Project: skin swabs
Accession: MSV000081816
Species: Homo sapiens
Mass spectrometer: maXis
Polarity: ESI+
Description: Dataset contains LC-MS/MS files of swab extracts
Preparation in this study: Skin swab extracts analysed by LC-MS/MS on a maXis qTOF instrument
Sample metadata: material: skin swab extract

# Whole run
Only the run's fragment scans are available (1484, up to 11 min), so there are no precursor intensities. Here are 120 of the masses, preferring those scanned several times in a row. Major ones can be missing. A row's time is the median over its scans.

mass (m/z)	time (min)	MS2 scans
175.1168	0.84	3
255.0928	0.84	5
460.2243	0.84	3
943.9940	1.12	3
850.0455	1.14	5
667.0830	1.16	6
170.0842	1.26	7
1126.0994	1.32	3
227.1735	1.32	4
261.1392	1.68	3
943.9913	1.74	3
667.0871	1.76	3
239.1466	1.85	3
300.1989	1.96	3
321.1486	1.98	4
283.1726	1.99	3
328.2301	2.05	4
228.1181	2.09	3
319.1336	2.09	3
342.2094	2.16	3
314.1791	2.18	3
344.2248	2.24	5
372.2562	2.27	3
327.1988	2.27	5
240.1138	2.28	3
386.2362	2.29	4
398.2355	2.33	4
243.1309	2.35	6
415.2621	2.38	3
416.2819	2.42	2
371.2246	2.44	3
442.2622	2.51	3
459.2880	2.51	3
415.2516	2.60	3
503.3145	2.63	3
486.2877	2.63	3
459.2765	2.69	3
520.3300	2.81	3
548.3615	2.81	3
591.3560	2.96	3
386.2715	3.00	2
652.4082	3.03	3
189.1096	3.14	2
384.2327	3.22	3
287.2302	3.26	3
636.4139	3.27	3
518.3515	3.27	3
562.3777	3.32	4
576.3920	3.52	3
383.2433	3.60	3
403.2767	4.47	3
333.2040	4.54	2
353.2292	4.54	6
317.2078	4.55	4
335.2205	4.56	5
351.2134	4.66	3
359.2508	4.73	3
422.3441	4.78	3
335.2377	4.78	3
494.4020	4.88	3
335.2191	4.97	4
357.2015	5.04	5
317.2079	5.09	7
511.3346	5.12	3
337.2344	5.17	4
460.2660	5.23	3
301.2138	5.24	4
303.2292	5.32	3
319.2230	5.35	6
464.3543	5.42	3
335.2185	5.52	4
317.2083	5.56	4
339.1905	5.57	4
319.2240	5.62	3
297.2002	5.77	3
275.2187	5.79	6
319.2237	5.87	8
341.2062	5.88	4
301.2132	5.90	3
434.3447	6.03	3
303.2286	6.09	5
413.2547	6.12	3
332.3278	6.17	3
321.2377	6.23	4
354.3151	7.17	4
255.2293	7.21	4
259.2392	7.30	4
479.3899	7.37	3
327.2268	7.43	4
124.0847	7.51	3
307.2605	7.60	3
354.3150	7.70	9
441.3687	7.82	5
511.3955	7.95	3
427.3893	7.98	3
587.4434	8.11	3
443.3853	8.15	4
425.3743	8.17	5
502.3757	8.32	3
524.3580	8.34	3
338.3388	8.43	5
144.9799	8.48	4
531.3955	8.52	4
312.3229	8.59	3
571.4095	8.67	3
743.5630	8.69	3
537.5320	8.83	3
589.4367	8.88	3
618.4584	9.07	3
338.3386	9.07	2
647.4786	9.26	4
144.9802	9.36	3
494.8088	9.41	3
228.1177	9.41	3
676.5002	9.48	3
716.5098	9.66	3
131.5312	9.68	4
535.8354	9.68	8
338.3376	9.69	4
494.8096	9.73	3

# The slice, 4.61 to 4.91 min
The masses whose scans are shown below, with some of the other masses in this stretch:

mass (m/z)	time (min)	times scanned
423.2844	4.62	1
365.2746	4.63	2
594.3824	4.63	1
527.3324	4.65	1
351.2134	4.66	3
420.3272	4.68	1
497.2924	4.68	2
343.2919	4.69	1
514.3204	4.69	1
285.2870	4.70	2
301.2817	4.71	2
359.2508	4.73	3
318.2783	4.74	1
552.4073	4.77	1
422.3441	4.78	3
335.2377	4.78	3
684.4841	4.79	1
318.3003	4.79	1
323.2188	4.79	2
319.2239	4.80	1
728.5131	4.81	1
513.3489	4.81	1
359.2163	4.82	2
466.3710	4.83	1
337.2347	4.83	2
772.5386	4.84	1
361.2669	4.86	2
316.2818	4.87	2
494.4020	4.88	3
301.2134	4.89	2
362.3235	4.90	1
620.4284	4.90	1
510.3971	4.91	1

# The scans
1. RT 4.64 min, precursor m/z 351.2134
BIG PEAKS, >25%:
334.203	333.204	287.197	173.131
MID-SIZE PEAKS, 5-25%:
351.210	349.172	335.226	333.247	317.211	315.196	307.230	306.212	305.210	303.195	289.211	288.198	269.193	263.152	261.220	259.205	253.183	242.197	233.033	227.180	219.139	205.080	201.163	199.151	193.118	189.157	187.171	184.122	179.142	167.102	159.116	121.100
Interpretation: Mass differences fit H2O to 333.204, CH2O2 to 305.210, CH2O2 + H2O to 287.197. Tentative composition C20H31O5+. Estimated probability 0.72.

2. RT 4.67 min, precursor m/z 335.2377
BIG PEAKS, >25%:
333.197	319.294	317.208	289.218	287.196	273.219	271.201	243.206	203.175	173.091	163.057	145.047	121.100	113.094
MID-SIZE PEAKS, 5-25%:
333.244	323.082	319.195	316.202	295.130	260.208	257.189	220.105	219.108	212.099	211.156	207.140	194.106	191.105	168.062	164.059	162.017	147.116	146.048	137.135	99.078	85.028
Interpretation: Mass differences fit C2H5NO2 to 260.208, C6H6 to 257.189.

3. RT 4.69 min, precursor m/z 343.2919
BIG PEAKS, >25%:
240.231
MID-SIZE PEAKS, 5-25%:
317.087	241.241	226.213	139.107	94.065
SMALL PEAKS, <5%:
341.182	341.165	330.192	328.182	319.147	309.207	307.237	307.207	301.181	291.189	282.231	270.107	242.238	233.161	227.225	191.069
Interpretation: Composition C19H39N2O3+; not identified further. Estimated probability 0.97. Class: Carboxylic acids and derivatives. This scan alone may not settle the call.

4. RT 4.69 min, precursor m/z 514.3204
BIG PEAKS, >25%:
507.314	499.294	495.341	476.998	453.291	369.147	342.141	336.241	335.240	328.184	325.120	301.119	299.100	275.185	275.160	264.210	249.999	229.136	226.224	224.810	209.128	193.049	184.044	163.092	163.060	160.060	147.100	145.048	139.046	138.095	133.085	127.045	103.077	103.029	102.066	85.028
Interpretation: Low-mass fragments fit 103.077 C5H11O2+.

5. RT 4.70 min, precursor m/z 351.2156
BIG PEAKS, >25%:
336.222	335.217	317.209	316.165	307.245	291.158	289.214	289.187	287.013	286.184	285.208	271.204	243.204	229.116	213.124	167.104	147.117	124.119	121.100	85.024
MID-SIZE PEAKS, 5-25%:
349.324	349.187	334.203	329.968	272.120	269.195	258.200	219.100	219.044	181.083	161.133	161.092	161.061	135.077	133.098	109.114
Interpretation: Tentative composition C20H31O5+. Some main peaks are unassigned, so the spectrum may be mixed.

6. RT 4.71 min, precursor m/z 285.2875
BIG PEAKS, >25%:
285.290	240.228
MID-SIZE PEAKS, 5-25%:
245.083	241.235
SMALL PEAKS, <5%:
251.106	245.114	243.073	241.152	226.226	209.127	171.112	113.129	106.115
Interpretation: Mass differences fit C2H7N to 240.228. Tentative composition C17H37N2O+. This scan alone may not settle the call.

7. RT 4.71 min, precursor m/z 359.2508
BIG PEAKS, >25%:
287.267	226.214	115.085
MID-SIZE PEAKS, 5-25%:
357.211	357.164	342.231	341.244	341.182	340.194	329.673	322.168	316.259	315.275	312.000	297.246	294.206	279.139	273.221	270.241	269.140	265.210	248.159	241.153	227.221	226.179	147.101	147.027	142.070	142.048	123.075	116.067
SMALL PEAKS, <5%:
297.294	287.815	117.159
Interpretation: Likely formula C18H34N2O5 ([M+H]+, ion C18H35N2O5+). Estimated probability 0.82. Class: Carboxylic acids and derivatives. This scan alone may not settle the call.

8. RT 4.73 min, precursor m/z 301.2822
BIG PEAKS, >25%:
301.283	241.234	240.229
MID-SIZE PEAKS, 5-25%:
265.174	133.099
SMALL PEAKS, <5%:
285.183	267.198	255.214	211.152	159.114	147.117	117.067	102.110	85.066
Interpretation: Tentative composition C17H37N2O2+. Estimated probability 0.68.
Chance of each structure for C17H36N2O2 [M+H]+: lauramidopropyl dimethylamine oxide, CCCCCCCCCCCC(=O)NCCC[N+](C)(C)[O-] (0.19); N-[2-(2-hydroxyethylamino)ethyl]tridecanamide, CCCCCCCCCCCCC(=O)NCCNCCO (0.05); N-[3-(2-hydroxyethylamino)propyl]dodecanamide, CCCCCCCCCCCC(=O)NCCCNCCO (0.04); other (0.72)

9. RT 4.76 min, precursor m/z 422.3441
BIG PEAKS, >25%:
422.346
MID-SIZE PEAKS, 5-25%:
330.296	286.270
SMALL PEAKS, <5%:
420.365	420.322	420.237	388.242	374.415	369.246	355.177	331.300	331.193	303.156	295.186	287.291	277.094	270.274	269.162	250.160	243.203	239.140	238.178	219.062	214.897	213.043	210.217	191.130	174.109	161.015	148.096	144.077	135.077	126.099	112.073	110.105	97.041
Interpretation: Low-mass fragments fit 148.096 C6H14NO3+, 97.041 C4H5N2O+.

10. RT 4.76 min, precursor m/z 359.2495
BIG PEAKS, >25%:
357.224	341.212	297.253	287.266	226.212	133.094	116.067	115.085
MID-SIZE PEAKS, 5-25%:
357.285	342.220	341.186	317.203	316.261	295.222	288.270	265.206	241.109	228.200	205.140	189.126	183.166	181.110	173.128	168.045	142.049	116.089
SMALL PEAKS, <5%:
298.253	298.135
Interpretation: Mass differences fit NH3 to 342.220, C3H6 to 317.203. Tentative composition C18H35N2O5+. This scan alone may not settle the call.

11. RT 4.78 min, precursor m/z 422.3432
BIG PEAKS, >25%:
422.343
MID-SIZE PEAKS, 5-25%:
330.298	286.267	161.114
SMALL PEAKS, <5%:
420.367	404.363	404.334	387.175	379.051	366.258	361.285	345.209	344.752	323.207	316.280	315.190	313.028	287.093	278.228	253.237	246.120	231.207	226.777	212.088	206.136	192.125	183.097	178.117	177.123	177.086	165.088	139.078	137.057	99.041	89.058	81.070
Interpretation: Mass differences fit H2O to 404.334. Low-mass fragments fit 89.058 C4H9O2+.

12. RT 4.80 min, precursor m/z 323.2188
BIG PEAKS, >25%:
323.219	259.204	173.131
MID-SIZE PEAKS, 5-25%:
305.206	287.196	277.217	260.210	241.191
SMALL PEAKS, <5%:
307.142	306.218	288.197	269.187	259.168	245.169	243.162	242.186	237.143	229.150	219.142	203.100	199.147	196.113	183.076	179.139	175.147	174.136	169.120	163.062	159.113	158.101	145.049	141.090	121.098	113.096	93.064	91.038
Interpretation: Mass differences fit H2O to 305.206, 2 H2O to 287.196, CH2O2 + H2O to 259.204. Tentative composition C19H31O4+. This scan alone may not settle the call. Estimated probability 0.77.

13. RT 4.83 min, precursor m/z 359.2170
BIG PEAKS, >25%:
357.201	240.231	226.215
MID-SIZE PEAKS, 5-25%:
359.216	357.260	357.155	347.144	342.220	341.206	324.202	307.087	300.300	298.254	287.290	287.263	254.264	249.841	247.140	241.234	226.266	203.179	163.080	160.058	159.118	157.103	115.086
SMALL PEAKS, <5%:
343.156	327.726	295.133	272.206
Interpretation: Tentative composition C20H32NaO4+. This scan alone may not settle the call.

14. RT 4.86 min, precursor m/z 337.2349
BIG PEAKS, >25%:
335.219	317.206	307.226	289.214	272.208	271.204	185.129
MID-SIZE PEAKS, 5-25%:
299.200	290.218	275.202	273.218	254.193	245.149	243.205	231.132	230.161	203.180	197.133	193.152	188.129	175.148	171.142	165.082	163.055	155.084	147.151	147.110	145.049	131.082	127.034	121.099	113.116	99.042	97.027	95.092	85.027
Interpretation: Mass differences fit CH2O to 307.226, CH2O2 + H2O to 273.218. Composition C20H33O4+; not identified further. This scan alone may not settle the call.

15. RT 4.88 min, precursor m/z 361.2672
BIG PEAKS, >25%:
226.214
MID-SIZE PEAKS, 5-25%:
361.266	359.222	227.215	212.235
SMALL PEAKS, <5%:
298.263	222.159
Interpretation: Tentative composition C18H37N2O5+. This scan alone may not settle the call. Estimated probability 0.70.
Chance of each structure for C18H36N2O5 [M+H]+: CCCCCCCCCCCC(=O)NCCN(CC(=O)O)C(O)CO (0.28); other (0.72)

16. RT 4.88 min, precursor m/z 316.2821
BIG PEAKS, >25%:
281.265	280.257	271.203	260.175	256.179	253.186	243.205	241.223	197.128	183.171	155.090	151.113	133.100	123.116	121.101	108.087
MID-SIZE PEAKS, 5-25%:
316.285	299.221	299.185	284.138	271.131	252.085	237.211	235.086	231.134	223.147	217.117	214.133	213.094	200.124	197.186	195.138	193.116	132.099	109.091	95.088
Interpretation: Tentative composition C18H38NO3+. This scan alone may not settle the call. Some main peaks are unassigned, so the spectrum may be mixed.

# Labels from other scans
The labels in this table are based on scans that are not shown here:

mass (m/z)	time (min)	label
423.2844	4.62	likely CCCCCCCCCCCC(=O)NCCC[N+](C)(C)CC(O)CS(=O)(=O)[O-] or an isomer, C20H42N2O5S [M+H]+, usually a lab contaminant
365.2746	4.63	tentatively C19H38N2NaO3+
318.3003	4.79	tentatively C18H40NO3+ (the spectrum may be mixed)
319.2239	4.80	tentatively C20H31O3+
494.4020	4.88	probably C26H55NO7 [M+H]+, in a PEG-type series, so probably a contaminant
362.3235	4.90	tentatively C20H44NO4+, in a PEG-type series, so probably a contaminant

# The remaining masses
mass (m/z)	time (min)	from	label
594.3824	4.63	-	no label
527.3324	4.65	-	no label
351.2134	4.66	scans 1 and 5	tentatively C20H31O5+
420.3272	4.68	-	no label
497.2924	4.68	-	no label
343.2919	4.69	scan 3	probably C19H39N2O3+
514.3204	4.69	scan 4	no label
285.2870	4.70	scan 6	tentatively C17H37N2O+
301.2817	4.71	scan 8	tentatively C17H37N2O2+
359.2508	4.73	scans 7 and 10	probably C18H34N2O5 [M+H]+
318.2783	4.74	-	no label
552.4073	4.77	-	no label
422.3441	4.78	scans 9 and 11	no label
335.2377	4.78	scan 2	no label
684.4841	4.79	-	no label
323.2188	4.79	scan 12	tentatively C19H31O4+
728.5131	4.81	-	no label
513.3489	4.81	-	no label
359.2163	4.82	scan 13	tentatively C20H32NaO4+
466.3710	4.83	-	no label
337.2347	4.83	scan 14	probably C20H33O4+
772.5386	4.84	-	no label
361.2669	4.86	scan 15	tentatively C18H37N2O5+
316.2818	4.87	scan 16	tentatively C18H38NO3+ (the spectrum may be mixed)
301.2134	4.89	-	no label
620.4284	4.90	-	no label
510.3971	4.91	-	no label